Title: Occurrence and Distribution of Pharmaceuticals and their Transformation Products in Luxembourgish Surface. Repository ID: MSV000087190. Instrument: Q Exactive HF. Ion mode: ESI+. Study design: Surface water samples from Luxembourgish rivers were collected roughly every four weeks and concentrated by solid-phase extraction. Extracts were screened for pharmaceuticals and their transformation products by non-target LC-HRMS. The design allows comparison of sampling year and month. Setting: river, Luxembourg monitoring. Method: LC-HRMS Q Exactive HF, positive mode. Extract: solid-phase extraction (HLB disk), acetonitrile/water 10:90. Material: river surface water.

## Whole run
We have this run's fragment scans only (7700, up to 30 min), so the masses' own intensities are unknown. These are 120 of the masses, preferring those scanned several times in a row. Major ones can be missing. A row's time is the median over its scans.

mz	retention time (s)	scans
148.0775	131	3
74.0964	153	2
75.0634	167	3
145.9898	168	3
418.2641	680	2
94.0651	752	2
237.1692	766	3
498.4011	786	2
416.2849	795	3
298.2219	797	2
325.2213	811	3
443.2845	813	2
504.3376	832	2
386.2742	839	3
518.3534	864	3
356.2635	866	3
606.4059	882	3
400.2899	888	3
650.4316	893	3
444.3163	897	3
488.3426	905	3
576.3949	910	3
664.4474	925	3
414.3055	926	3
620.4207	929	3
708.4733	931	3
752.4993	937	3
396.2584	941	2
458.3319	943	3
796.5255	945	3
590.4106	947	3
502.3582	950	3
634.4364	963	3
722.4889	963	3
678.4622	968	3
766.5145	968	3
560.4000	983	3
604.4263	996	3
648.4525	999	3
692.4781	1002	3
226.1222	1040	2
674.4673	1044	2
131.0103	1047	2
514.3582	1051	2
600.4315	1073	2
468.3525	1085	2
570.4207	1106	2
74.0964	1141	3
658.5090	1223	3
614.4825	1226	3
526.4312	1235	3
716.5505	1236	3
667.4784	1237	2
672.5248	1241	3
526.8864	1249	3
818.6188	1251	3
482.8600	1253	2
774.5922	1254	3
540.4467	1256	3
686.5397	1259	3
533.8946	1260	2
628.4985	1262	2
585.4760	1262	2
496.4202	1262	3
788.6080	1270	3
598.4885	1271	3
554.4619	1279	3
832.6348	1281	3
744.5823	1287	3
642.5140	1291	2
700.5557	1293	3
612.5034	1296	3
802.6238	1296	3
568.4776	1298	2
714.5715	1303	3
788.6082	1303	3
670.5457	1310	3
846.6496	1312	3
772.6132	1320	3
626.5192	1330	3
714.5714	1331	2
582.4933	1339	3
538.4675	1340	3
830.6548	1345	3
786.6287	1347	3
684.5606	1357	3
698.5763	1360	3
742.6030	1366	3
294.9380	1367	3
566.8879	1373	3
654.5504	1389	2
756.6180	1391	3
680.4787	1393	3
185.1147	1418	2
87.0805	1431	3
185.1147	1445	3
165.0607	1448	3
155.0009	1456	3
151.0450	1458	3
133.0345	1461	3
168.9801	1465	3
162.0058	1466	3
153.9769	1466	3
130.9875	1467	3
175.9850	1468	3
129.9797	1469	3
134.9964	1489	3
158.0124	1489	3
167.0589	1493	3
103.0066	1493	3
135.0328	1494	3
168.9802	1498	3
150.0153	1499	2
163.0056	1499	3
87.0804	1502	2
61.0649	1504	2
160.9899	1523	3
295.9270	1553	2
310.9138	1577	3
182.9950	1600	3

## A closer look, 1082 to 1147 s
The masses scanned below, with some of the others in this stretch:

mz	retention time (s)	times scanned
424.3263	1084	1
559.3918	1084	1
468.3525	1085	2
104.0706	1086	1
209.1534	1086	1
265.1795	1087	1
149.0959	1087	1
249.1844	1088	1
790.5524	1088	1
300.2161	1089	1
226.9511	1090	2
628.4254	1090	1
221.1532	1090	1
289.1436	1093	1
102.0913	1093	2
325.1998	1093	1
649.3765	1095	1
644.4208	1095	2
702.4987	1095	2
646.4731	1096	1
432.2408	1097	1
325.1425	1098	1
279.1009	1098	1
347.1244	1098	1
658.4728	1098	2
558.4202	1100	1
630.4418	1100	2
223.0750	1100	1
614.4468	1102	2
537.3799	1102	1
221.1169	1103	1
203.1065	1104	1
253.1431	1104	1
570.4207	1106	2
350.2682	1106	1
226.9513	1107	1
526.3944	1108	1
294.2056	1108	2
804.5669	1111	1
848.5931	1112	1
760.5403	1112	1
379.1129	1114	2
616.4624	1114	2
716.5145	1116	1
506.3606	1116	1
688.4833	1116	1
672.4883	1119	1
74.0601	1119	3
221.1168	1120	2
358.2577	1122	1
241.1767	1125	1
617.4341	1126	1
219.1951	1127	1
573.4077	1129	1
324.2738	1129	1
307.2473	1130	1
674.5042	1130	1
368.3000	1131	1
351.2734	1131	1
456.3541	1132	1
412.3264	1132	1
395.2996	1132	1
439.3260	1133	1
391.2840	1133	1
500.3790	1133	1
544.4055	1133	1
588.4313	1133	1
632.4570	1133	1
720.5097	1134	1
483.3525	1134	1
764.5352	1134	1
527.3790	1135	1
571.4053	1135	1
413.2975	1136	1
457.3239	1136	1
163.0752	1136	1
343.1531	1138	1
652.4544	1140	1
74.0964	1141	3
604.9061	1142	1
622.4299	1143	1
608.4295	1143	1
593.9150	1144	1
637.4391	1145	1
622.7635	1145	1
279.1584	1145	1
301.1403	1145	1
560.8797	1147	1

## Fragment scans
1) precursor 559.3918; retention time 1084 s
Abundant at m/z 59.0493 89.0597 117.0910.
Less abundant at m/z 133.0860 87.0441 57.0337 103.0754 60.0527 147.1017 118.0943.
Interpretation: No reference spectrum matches. Formula: undetermined. Small ions: 147.1017 C7H15O3+, 103.0754 C5H11O2+, 89.0597 C4H9O2+, 87.0441 C4H7O2+, 59.0493 C3H7O+, 57.0337 C3H5O+.

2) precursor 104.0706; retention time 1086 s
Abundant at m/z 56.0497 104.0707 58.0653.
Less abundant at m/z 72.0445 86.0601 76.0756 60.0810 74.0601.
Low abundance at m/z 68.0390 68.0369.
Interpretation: The ion is C4H10NO2+.
Peaks:
  56.0497 C3H6N+ (loss of CH4O2)
  58.0653 C3H8N+ (loss of CH2O2)
  60.0810 C3H10N+ (loss of CO2)
  72.0445 C3H6NO+ (loss of CH4O)
  74.0601 C3H8NO+ (loss of CH2O)
  76.0756 C3H10NO+ (loss of CO)
  86.0601 C4H8NO+ (loss of H2O)
  104.0707 precursor

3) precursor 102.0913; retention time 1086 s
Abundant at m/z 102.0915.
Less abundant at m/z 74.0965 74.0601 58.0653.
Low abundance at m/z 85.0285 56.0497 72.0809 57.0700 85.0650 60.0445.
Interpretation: The ion is C5H12NO+.
Peaks:
  56.0497 C3H6N+ (loss of C2H6O)
  57.0700 C4H9+ (loss of CH3NO)
  58.0653 C3H8N+ (loss of C2H4O)
  60.0445 C2H6NO+ (loss of C3H6)
  72.0809 C4H10N+ (loss of CH2O)
  74.0601 C3H8NO+ (loss of C2H4)
  74.0965 C4H12N+ (loss of CO)
  85.0650 C5H9O+ (loss of NH3)
  102.0915 precursor

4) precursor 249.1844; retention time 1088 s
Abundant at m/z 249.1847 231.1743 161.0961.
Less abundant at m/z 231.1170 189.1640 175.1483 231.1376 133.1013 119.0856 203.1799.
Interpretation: The ion is C16H25O2+.
Peaks:
  119.0856 C9H11+ (loss of C7H14O2)
  133.1013 C10H13+ (loss of C6H12O2)
  161.0961 C11H13O+ (loss of C5H12O)
  175.1483 C13H19+ (loss of C3H6O2)
  189.1640 C14H21+ (loss of C2H4O2)
  203.1799 C15H23+ (loss of CH2O2)
  231.1743 C16H23O+ (loss of H2O)
  249.1847 precursor

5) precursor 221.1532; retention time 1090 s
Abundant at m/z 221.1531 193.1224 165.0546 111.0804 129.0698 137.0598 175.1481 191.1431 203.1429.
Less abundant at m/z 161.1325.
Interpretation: The ion is C14H21O2+.
Peaks:
  111.0804 C7H11O+ (loss of C7H10O)
  137.0598 C8H9O2+ (loss of C6H12)
  161.1325 C12H17+ (loss of C2H4O2)
  175.1481 C13H19+ (loss of CH2O2)
  191.1431 C13H19O+ (loss of CH2O)
  193.1224 C12H17O2+ (loss of C2H4)
  203.1429 C14H19O+ (loss of H2O)
  221.1531 precursor

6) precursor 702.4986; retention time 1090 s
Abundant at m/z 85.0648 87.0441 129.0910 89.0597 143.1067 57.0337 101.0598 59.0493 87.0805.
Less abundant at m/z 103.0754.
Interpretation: Ion C34H72NO13+, likely [M+NH4]+ of C34H68O13; structure open.
Peaks:
  57.0337 C3H5O+
  59.0493 C3H7O+
  85.0648 C5H9O+
  87.0441 C4H7O2+
  87.0805 C5H11O+
  89.0597 C4H9O2+
  101.0598 C5H9O2+
  103.0754 C5H11O2+
  129.0910 C7H13O2+
  143.1067 C8H15O2+

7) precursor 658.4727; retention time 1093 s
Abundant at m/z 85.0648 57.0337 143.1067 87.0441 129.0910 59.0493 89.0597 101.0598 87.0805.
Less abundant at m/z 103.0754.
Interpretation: Ion C32H68NO12+, likely [M+NH4]+ of C32H64O12; structure open.
Peaks:
  57.0337 C3H5O+
  59.0493 C3H7O+
  85.0648 C5H9O+
  87.0441 C4H7O2+
  87.0805 C5H11O+
  89.0597 C4H9O2+
  101.0598 C5H9O2+
  103.0754 C5H11O2+
  129.0910 C7H13O2+
  143.1067 C8H15O2+

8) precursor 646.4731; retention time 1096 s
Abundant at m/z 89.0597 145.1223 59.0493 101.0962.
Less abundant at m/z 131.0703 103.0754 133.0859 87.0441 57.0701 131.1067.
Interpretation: Ion C31H68NO12+, likely [M+NH4]+ of C31H64O12; structure open. Class: Organooxygen compounds.
Peaks:
  57.0701 C4H9+
  59.0493 C3H7O+
  87.0441 C4H7O2+
  89.0597 C4H9O2+
  101.0962 C6H13O+
  103.0754 C5H11O2+
  131.0703 C6H11O3+
  131.1067 C7H15O2+
  133.0859 C6H13O3+
  145.1223 C8H17O2+

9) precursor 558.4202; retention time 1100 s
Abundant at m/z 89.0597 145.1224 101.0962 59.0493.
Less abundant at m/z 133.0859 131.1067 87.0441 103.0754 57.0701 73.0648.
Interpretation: Ion C27H60NO10+, likely [M+NH4]+ of C27H56O10; structure open. Class: Organooxygen compounds.
Peaks:
  57.0701 C4H9+
  59.0493 C3H7O+
  73.0648 C4H9O+
  87.0441 C4H7O2+
  89.0597 C4H9O2+
  101.0962 C6H13O+
  103.0754 C5H11O2+
  131.1067 C7H15O2+
  133.0859 C6H13O3+
  145.1224 C8H17O2+
Possible structures for C27H56O10 [M+NH4]+ (probability):
  0.10 CCCCCOCCOCCOCCOCCOCCOCCOCCOCCOCCOCCCC
  0.03 CCCCOCCCOCCOCCOCCOCCOCCOCCOCCOCCOCCCC (in silico)
  0.87 not listed

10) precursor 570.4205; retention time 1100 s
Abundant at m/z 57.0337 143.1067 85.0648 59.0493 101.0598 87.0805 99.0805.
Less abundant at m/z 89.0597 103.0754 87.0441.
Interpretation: Ion C28H60NO10+, likely [M+NH4]+ of C28H56O10; structure open. Class: Organooxygen compounds.
Peaks:
  57.0337 C3H5O+
  59.0493 C3H7O+
  85.0648 C5H9O+
  87.0441 C4H7O2+
  87.0805 C5H11O+
  89.0597 C4H9O2+
  99.0805 C6H11O+
  101.0598 C5H9O2+
  103.0754 C5H11O2+
  143.1067 C8H15O2+

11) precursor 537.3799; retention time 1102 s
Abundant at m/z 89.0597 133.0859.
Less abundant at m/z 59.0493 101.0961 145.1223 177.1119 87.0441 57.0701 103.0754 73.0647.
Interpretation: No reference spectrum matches. Ranked ion formulas (unconfirmed): C31H53O7+ 0.57. If right, neutral C31H52O7, [M+H]+. If C31H53O7+: assigned ions: 145.1223 C8H17O2+, 103.0754 C5H11O2+, 101.0961 C6H13O+, 87.0441 C4H7O2+, 73.0647 C4H9O+, 59.0493 C3H7O+, 57.0701 C4H9+.

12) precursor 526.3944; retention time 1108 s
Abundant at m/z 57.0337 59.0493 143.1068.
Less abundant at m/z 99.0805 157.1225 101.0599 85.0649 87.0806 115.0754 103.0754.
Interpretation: Ion C26H56NO9+, likely [M+NH4]+ of C26H52O9; structure open.
Peaks:
  57.0337 C3H5O+
  59.0493 C3H7O+
  85.0649 C5H9O+
  87.0806 C5H11O+
  99.0805 C6H11O+
  101.0599 C5H9O2+
  103.0754 C5H11O2+
  115.0754 C6H11O2+
  143.1068 C8H15O2+
  157.1225 C9H17O2+

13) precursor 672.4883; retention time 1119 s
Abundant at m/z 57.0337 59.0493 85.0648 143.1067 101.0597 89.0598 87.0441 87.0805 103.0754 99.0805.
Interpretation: Ion C33H70NO12+, likely [M+NH4]+ of C33H66O12; structure open. Class: Organooxygen compounds.
Peaks:
  57.0337 C3H5O+
  59.0493 C3H7O+
  85.0648 C5H9O+
  87.0441 C4H7O2+
  87.0805 C5H11O+
  89.0598 C4H9O2+
  99.0805 C6H11O+
  101.0597 C5H9O2+
  103.0754 C5H11O2+
  143.1067 C8H15O2+

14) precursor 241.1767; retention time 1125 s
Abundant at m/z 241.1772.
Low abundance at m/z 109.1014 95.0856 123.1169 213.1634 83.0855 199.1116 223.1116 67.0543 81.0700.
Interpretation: Ion C12H26NaO3+, likely [M+Na]+ of C12H26O3; structure open. This ion alone may not settle the call.
Peaks:
  67.0543 C5H7+
  81.0700 C6H9+
  83.0855 C6H11+
  95.0856 C7H11+
  109.1014 C8H13+
  123.1169 C9H15+
  241.1772 precursor

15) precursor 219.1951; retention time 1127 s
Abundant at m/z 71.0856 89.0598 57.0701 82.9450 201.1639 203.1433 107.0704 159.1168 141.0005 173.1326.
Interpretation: Appears at about the same time as scan 14, and together they fit one molecule, C12H26O3, as [M+Na]+ there and [M+H]+ here. The ion is then C12H27O3+.

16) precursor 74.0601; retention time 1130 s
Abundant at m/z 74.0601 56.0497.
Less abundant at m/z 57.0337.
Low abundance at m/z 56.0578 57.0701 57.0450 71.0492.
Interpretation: Ion C3H8NO+, likely [M+H]+ of C3H7NO; structure open.
Peaks:
  56.0497 C3H6N+ (loss of H2O)
  57.0337 C3H5O+ (loss of NH3)
  74.0601 precursor
Possible structures for C3H7NO [M+H]+ (probability):
  0.32 Aminoacetone, CC(=O)CN
  0.68 not listed

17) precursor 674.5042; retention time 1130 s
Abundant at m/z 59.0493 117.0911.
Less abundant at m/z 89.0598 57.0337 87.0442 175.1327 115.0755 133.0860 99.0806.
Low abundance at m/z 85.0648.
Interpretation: Best structure, with high confidence: PPG (11), CC(O)COC(C)COC(C)COC(C)COC(C)COC(C)COC(C)COC(C)COC(C)COC(C)COC(C)CO (C33H68O12, [M+NH4]+). Class: Organooxygen compounds.
Peaks:
  57.0337 C3H5O+
  59.0493 C3H7O+
  85.0648 C5H9O+
  87.0442 C4H7O2+
  89.0598 C4H9O2+
  99.0806 C6H11O+
  115.0755 C6H11O2+
  117.0911 C6H13O2+
  133.0860 C6H13O3+
  175.1327 C9H19O3+
Possible structures for C33H68O12 [M+NH4]+ (probability):
  0.90 PPG (11), CC(O)COC(C)COC(C)COC(C)COC(C)COC(C)COC(C)COC(C)COC(C)COC(C)COC(C)CO
  0.10 not listed

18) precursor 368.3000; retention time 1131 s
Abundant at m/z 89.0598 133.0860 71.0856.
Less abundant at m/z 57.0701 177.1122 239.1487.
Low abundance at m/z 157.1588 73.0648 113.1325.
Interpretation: Ion C18H42NO6+, likely [M+NH4]+ of C18H38O6; structure open. Class: Organooxygen compounds.
Peaks:
  57.0701 C4H9+
  71.0856 C5H11+
  73.0648 C4H9O+
  89.0598 C4H9O2+
  113.1325 C8H17+
  133.0860 C6H13O3+
  157.1588 C10H21O+
  177.1122 C8H17O4+
  239.1487 C10H23O6+ (loss of C8H19N)
Possible structures for C18H38O6 [M+NH4]+ (probability):
  0.29 3,6,9,12,15-Pentaoxatricosan-1-ol, CCCCCCCCOCCOCCOCCOCCOCCO
  0.11 CCC(C)CCCCOCCOCCOCCOCCOCCO
  0.60 not listed

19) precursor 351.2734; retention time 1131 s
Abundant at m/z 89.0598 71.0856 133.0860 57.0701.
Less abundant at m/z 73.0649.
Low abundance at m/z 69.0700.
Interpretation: Elutes with scan 18, and together they fit one molecule, C18H38O6, as [M+NH4]+ there and [M+H]+ here. So this ion is probably C18H39O6+.
Peaks:
  57.0701 C4H9+
  69.0700 C5H9+
  71.0856 C5H11+
  73.0649 C4H9O+
  89.0598 C4H9O2+
  133.0860 C6H13O3+
Possible structures for C18H38O6 [M+H]+ (probability):
  0.50 3,6,9,12,15-Pentaoxatricosan-1-ol, CCCCCCCCOCCOCCOCCOCCOCCO
  0.04 CCCCCC(CC)OCCOCCOCCOCCOCCO
  0.46 not listed

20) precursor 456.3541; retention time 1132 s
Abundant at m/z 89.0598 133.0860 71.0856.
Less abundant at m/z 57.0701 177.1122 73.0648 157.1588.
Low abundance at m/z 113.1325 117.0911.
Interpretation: Ion C22H50NO8+, likely [M+NH4]+ of C22H46O8; structure open. Class: Organooxygen compounds.
Peaks:
  57.0701 C4H9+
  71.0856 C5H11+
  73.0648 C4H9O+
  89.0598 C4H9O2+
  113.1325 C8H17+
  117.0911 C6H13O2+
  133.0860 C6H13O3+
  157.1588 C10H21O+
  177.1122 C8H17O4+
Possible structures for C22H46O8 [M+NH4]+ (probability):
  0.47 CCCCCCCCOCCOCCOCCOCCOCCOCCOCCO
  0.09 CCCCC(CC)COCCOCCOCCOCCOCCOCCOCCO
  0.44 not listed

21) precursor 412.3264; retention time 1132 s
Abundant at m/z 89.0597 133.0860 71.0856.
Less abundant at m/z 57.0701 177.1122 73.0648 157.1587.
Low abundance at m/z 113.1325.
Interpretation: Ion C20H46NO7+, likely [M+NH4]+ of C20H42O7; structure open. Class: Organooxygen compounds.
Peaks:
  57.0701 C4H9+
  71.0856 C5H11+
  73.0648 C4H9O+
  89.0597 C4H9O2+
  113.1325 C8H17+
  133.0860 C6H13O3+
  157.1587 C10H21O+
  177.1122 C8H17O4+
Possible structures for C20H42O7 [M+NH4]+ (probability):
  0.47 CCCCCCCCOCCOCCOCCOCCOCCOCCO
  0.04 CCCCC(CC)COCCOCCOCCOCCOCCOCCO
  0.49 not listed

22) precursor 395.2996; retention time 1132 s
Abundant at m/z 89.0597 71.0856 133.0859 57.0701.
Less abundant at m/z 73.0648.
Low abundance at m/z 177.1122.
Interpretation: Comes out with scan 21, and the two masses fit one molecule, C20H42O7, as [M+NH4]+ there and [M+H]+ here. The ion is then C20H43O7+.
Peaks:
  57.0701 C4H9+
  71.0856 C5H11+
  73.0648 C4H9O+
  89.0597 C4H9O2+
  133.0859 C6H13O3+
  177.1122 C8H17O4+
Possible structures for C20H42O7 [M+H]+ (probability):
  0.46 CCCCCCCCOCCOCCOCCOCCOCCOCCO
  0.54 not listed

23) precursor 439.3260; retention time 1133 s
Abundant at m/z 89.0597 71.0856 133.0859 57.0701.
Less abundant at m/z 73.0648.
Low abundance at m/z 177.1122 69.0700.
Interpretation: Comes out with scan 20, and the two masses fit one molecule, C22H46O8, as [M+NH4]+ there and [M+H]+ here. So this ion is probably C22H47O8+.
Peaks:
  57.0701 C4H9+
  69.0700 C5H9+
  71.0856 C5H11+
  73.0648 C4H9O+
  89.0597 C4H9O2+
  133.0859 C6H13O3+
  177.1122 C8H17O4+
Possible structures for C22H46O8 [M+H]+ (probability):
  0.41 CCCCCCCCOCCOCCOCCOCCOCCOCCOCCO
  0.59 not listed

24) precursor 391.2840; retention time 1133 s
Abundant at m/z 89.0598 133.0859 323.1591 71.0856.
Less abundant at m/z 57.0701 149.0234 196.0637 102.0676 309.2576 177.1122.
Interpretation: The ion is C24H39O4+.
Peaks:
  57.0701 C4H9+
  71.0856 C5H11+
  149.0234 C8H5O3+
  309.2576 C23H33+

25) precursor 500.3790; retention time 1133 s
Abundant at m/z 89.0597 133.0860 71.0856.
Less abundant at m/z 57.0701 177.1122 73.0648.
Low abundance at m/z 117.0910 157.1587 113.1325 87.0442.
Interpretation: Tentatively CCCCCCCCOCCOCCOCCOCCOCCOCCOCCOCCO (C24H50O9, [M+NH4]+). Class: Organooxygen compounds.
Peaks:
  57.0701 C4H9+
  71.0856 C5H11+
  73.0648 C4H9O+
  87.0442 C4H7O2+
  89.0597 C4H9O2+
  113.1325 C8H17+
  117.0910 C6H13O2+
  133.0860 C6H13O3+
  157.1587 C10H21O+
  177.1122 C8H17O4+
Possible structures for C24H50O9 [M+NH4]+ (probability):
  0.65 CCCCCCCCOCCOCCOCCOCCOCCOCCOCCOCCO
  0.35 not listed

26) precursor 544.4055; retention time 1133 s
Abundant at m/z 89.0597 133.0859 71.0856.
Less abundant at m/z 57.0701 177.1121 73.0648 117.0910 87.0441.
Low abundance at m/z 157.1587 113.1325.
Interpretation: Tentatively CCCCCCCCOCCOCCOCCOCCOCCOCCOCCOCCOCCO (C26H54O10, [M+NH4]+). Class: Organooxygen compounds.
Peaks:
  57.0701 C4H9+
  71.0856 C5H11+
  73.0648 C4H9O+
  87.0441 C4H7O2+
  89.0597 C4H9O2+
  113.1325 C8H17+
  117.0910 C6H13O2+
  133.0859 C6H13O3+
  157.1587 C10H21O+
  177.1121 C8H17O4+
Possible structures for C26H54O10 [M+NH4]+ (probability):
  0.57 CCCCCCCCOCCOCCOCCOCCOCCOCCOCCOCCOCCO
  0.07 CCCCC(CC)COCCOCCOCCOCCOCCOCCOCCOCCOCCO
  0.36 not listed

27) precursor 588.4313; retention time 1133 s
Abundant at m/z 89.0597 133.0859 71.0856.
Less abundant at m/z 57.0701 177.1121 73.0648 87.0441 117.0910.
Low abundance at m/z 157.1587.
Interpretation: Tentatively CCCCCCCCOCCOCCOCCOCCOCCOCCOCCOCCOCCOCCO (C28H58O11, [M+NH4]+). Class: Organooxygen compounds.
Peaks:
  57.0701 C4H9+
  71.0856 C5H11+
  73.0648 C4H9O+
  87.0441 C4H7O2+
  89.0597 C4H9O2+
  117.0910 C6H13O2+
  133.0859 C6H13O3+
  157.1587 C10H21O+
  177.1121 C8H17O4+
Possible structures for C28H58O11 [M+NH4]+ (probability):
  0.50 CCCCCCCCOCCOCCOCCOCCOCCOCCOCCOCCOCCOCCO
  0.06 CCCCC(CC)COCCOCCOCCOCCOCCOCCOCCOCCOCCOCCO
  0.44 not listed

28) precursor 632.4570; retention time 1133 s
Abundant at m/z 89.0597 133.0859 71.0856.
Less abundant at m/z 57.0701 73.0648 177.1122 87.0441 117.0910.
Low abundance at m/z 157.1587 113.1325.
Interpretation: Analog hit: Polidocanol | CCCCCCCCCCCCOCCOCCOCCOCCOCCOCCOCCOCCOCCO | [M+NH4]+ | delta +31.9898 | +O2. Likely C30H62O12, observed as [M+NH4]+. Most simply two more oxygens, position undetermined. The scaffold is a hypothesis.
Peaks:
  57.0701 C4H9+
  71.0856 C5H11+
  73.0648 C4H9O+
  87.0441 C4H7O2+
  89.0597 C4H9O2+
  113.1325 C8H17+
  117.0910 C6H13O2+
  133.0859 C6H13O3+
  177.1122 C8H17O4+

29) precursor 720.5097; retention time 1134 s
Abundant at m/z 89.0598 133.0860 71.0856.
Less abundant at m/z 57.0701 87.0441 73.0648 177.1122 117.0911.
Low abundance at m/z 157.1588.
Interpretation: Ion C34H74NO14+, likely [M+NH4]+ of C34H70O14; structure open. Class: Organooxygen compounds.
Peaks:
  57.0701 C4H9+
  71.0856 C5H11+
  73.0648 C4H9O+
  87.0441 C4H7O2+
  89.0598 C4H9O2+
  117.0911 C6H13O2+
  133.0860 C6H13O3+
  157.1588 C10H21O+
  177.1122 C8H17O4+
Possible structures for C34H70O14 [M+NH4]+ (probability):
  0.43 CCCCCCCCOCCOCCOCCOCCOCCOCCOCCOCCOCCOCCOCCOCCOCCO
  0.57 not listed

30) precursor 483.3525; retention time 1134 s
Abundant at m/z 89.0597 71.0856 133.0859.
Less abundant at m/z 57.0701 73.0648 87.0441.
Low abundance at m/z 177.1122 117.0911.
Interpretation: Comes out with scan 25, and together they fit one molecule, C24H50O9, as [M+NH4]+ there and [M+H]+ here. The ion is then C24H51O9+.
Peaks:
  57.0701 C4H9+
  71.0856 C5H11+
  73.0648 C4H9O+
  87.0441 C4H7O2+
  89.0597 C4H9O2+
  117.0911 C6H13O2+
  133.0859 C6H13O3+
  177.1122 C8H17O4+

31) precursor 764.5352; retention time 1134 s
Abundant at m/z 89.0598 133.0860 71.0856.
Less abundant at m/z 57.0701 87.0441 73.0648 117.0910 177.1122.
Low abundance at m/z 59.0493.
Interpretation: [M+NH4]+ of C36H74O15; a weak lead is CCCCCCCCOCCOCCOCCOCCOCCOCCOCCOCCOCCOCCOCCOCCOCCOCCO or something close to it.
Peaks:
  57.0701 C4H9+
  59.0493 C3H7O+
  71.0856 C5H11+
  73.0648 C4H9O+
  87.0441 C4H7O2+
  89.0598 C4H9O2+
  117.0910 C6H13O2+
  133.0860 C6H13O3+
  177.1122 C8H17O4+
Possible structures for C36H74O15 [M+NH4]+ (probability):
  0.29 CCCCCCCCOCCOCCOCCOCCOCCOCCOCCOCCOCCOCCOCCOCCOCCOCCO
  0.71 not listed

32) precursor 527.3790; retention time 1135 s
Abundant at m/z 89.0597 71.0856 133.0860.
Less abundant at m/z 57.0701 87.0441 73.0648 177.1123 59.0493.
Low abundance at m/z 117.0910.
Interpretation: Appears at about the same time as scan 26, and together they fit one molecule, C26H54O10, as [M+NH4]+ there and [M+H]+ here. The ion is then C26H55O10+.
Peaks:
  57.0701 C4H9+
  59.0493 C3H7O+
  71.0856 C5H11+
  73.0648 C4H9O+
  87.0441 C4H7O2+
  89.0597 C4H9O2+
  117.0910 C6H13O2+
  133.0860 C6H13O3+
  177.1123 C8H17O4+

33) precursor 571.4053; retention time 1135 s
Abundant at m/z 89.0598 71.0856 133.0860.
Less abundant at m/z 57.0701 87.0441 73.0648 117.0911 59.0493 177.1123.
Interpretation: Appears at about the same time as scan 27, and the two masses fit one molecule, C28H58O11, as [M+NH4]+ there and [M+H]+ here. So this ion is probably C28H59O11+.
Peaks:
  57.0701 C4H9+
  59.0493 C3H7O+
  71.0856 C5H11+
  73.0648 C4H9O+
  87.0441 C4H7O2+
  89.0598 C4H9O2+
  117.0911 C6H13O2+
  133.0860 C6H13O3+
  177.1123 C8H17O4+

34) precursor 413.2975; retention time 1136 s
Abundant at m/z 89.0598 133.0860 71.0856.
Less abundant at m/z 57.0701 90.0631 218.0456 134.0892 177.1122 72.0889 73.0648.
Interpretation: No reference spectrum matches. Formula: undetermined. Small ions: 133.0860 C6H13O3+, 89.0598 C4H9O2+, 73.0648 C4H9O+, 71.0856 C5H11+, 57.0701 C4H9+.

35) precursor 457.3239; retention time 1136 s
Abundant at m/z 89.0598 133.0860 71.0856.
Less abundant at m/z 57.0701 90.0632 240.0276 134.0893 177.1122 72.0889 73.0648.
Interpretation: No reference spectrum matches. Formula: undetermined. Small ions: 133.0860 C6H13O3+, 89.0598 C4H9O2+, 73.0648 C4H9O+, 71.0856 C5H11+, 57.0701 C4H9+.

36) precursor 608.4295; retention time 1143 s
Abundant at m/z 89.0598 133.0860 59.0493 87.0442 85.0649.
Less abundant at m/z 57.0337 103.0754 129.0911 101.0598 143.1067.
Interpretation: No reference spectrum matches. Ranked ion formulas (unconfirmed): C31H63NO8P+ 0.45. Small ions: 143.1067 C8H15O2+, 133.0860 C6H13O3+, 129.0911 C7H13O2+, 103.0754 C5H11O2+, 101.0598 C5H9O2+, 89.0598 C4H9O2+, 87.0442 C4H7O2+, 85.0649 C5H9O+, 59.0493 C3H7O+, 57.0337 C3H5O+.

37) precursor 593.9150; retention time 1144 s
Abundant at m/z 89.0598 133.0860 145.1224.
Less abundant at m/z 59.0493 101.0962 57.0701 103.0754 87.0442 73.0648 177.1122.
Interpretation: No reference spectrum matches. Formula: undetermined. Small ions: 145.1224 C8H17O2+, 103.0754 C5H11O2+, 101.0962 C6H13O+, 89.0598 C4H9O2+, 87.0442 C4H7O2+, 73.0648 C4H9O+, 59.0493 C3H7O+, 57.0701 C4H9+.

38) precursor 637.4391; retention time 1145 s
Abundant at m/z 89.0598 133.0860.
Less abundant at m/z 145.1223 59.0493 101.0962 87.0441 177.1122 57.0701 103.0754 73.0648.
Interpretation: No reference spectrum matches. Formula: undetermined. Small ions: 133.0860 C6H13O3+, 103.0754 C5H11O2+, 101.0962 C6H13O+, 89.0598 C4H9O2+, 87.0441 C4H7O2+, 73.0648 C4H9O+, 59.0493 C3H7O+, 57.0701 C4H9+.

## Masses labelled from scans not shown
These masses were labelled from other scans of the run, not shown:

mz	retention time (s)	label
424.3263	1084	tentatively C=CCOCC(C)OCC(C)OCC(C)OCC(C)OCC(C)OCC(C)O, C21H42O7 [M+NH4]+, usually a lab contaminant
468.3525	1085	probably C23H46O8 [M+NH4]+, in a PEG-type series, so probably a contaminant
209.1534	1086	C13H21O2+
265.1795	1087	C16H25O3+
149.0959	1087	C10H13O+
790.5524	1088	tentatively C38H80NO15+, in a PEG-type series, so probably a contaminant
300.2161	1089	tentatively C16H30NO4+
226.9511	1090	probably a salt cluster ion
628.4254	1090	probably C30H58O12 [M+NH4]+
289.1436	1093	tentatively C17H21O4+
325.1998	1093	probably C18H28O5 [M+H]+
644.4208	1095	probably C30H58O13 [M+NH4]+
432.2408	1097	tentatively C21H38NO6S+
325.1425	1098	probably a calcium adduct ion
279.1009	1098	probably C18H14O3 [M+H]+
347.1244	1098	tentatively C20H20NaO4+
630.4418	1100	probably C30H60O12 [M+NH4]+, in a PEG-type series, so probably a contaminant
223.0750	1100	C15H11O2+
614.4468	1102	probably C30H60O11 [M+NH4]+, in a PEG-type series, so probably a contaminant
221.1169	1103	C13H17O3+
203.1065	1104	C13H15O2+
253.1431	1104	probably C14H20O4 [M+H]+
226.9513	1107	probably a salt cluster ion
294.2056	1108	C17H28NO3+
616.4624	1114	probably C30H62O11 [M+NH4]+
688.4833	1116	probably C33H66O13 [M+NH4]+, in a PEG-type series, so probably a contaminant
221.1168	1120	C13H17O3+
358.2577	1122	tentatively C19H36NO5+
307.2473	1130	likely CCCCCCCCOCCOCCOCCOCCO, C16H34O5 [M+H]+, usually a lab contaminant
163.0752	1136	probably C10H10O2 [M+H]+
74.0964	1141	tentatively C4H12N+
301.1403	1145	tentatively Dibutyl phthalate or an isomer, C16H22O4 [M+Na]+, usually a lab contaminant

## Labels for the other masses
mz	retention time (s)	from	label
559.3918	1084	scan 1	unlabelled
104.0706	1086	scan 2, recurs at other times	C4H10NO2+ (perhaps background, or a peak's tail)
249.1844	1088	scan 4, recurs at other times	C16H25O2+ (perhaps background, or a peak's tail)
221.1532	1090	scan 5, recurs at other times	C14H21O2+ (perhaps background, or a peak's tail)
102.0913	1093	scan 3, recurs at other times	C5H12NO+ (perhaps background, or a peak's tail)
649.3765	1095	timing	probably [M+Na]+ of the molecule that gives 644.4208 (C30H58O13)
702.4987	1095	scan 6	probably C34H68O13 [M+NH4]+, in a PEG-type series, so probably a contaminant
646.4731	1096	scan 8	probably C31H64O12 [M+NH4]+
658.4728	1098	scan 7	probably C32H64O12 [M+NH4]+, in a PEG-type series, so probably a contaminant
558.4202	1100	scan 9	probably C27H56O10 [M+NH4]+
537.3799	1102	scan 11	unlabelled
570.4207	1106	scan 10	probably C28H56O10 [M+NH4]+, in a PEG-type series, so probably a contaminant
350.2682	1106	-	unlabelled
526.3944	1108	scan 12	probably C26H52O9 [M+NH4]+, in a PEG-type series, so probably a contaminant
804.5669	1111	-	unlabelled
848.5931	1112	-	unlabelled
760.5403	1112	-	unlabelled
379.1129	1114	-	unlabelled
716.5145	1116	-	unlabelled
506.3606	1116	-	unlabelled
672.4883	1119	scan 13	probably C33H66O12 [M+NH4]+
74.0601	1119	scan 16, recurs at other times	probably C3H7NO [M+H]+ (perhaps background, or a peak's tail)
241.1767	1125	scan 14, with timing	probably [M+Na]+ of the molecule that gives 219.1951 (C12H26O3), in a PEG-type series, so probably a contaminant
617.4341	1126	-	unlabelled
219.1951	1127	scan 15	probably C12H26O3 [M+H]+, in a PEG-type series, so probably a contaminant
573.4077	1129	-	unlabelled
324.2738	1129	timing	probably [M+NH4]+ of the molecule that gives 307.2473 (likely CCCCCCCCOCCOCCOCCOCCO), usually a lab contaminant
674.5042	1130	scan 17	PPG (11), C33H68O12 [M+NH4]+, usually a lab contaminant
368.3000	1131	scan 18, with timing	probably [M+NH4]+ of the molecule that gives 351.2734 (C18H38O6), in a PEG-type series, so probably a contaminant
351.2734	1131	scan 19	probably C18H38O6 [M+H]+, in a PEG-type series, so probably a contaminant
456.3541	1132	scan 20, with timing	probably [M+NH4]+ of the molecule that gives 439.3260 (C22H46O8), in a PEG-type series, so probably a contaminant
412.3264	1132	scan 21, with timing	probably [M+NH4]+ of the molecule that gives 395.2996 (C20H42O7), in a PEG-type series, so probably a contaminant
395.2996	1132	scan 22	probably C20H42O7 [M+H]+, in a PEG-type series, so probably a contaminant
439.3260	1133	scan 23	probably C22H46O8 [M+H]+, in a PEG-type series, so probably a contaminant
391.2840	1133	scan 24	C24H39O4+
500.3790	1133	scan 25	tentatively CCCCCCCCOCCOCCOCCOCCOCCOCCOCCOCCO, C24H50O9 [M+NH4]+, usually a lab contaminant
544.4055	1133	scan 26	tentatively CCCCCCCCOCCOCCOCCOCCOCCOCCOCCOCCOCCO, C26H54O10 [M+NH4]+, usually a lab contaminant
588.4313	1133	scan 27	tentatively CCCCCCCCOCCOCCOCCOCCOCCOCCOCCOCCOCCOCCO, C28H58O11 [M+NH4]+, usually a lab contaminant
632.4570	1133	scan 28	probably C30H62O12 [M+NH4]+, in a PEG-type series, so probably a contaminant
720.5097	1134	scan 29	probably C34H70O14 [M+NH4]+
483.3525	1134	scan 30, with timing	probably [M+H]+ of the molecule that gives 500.3790 (tentatively CCCCCCCCOCCOCCOCCOCCOCCOCCOCCOCCO), usually a lab contaminant
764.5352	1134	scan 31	tentatively CCCCCCCCOCCOCCOCCOCCOCCOCCOCCOCCOCCOCCOCCOCCOCCOCCO or an isomer, C36H74O15 [M+NH4]+, usually a lab contaminant
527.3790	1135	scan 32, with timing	probably [M+H]+ of the molecule that gives 544.4055 (tentatively CCCCCCCCOCCOCCOCCOCCOCCOCCOCCOCCOCCO), usually a lab contaminant
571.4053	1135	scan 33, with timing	probably [M+H]+ of the molecule that gives 588.4313 (tentatively CCCCCCCCOCCOCCOCCOCCOCCOCCOCCOCCOCCOCCO), usually a lab contaminant
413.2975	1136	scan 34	unlabelled
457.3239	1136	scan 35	unlabelled
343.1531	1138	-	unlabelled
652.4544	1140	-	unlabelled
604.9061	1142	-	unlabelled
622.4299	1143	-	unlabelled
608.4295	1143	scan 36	unlabelled
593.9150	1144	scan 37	unlabelled
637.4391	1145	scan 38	unlabelled
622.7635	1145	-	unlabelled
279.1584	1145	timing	probably [M+H]+ of the molecule that gives 301.1403 (tentatively Dibutyl phthalate or an isomer), usually a lab contaminant
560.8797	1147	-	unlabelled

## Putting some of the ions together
- At 1095 s, 2 masses probably come from one molecule, C30H58O13: 644.4208 [M+NH4]+ and 649.3765 [M+Na]+.
- At 1127 s, 2 masses probably come from one molecule, C12H26O3, in a PEG-type series, so probably a contaminant: 219.1951 [M+H]+ and 241.1767 [M+Na]+.
- At 1130 s, 2 masses probably come from one molecule, likely CCCCCCCCOCCOCCOCCOCCO (C16H34O5), usually a lab contaminant: 307.2473 [M+H]+ and 324.2738 [M+NH4]+.
- At 1131 s, 2 masses probably come from one molecule, C18H38O6, in a PEG-type series, so probably a contaminant: 351.2734 [M+H]+ and 368.3000 [M+NH4]+.
- At 1132 s, 2 masses probably come from one molecule, C20H42O7, in a PEG-type series, so probably a contaminant: 395.2996 [M+H]+ and 412.3264 [M+NH4]+.
- At 1133 s, 2 masses probably come from one molecule, C22H46O8, in a PEG-type series, so probably a contaminant: 439.3260 [M+H]+ and 456.3541 [M+NH4]+.
- At 1133 s, 2 masses probably come from one molecule, tentatively CCCCCCCCOCCOCCOCCOCCOCCOCCOCCOCCO (C24H50O9), usually a lab contaminant: 500.3790 [M+NH4]+ and 483.3525 [M+H]+.
- At 1133 s, 2 masses probably come from one molecule, tentatively CCCCCCCCOCCOCCOCCOCCOCCOCCOCCOCCOCCO (C26H54O10), usually a lab contaminant: 544.4055 [M+NH4]+ and 527.3790 [M+H]+.
- At 1133 s, 2 masses probably come from one molecule, tentatively CCCCCCCCOCCOCCOCCOCCOCCOCCOCCOCCOCCOCCO (C28H58O11), usually a lab contaminant: 588.4313 [M+NH4]+ and 571.4053 [M+H]+.
- At 1145 s, 2 masses probably come from one molecule, tentatively Dibutyl phthalate or an isomer (C16H22O4), usually a lab contaminant: 301.1403 [M+Na]+ and 279.1584 [M+H]+.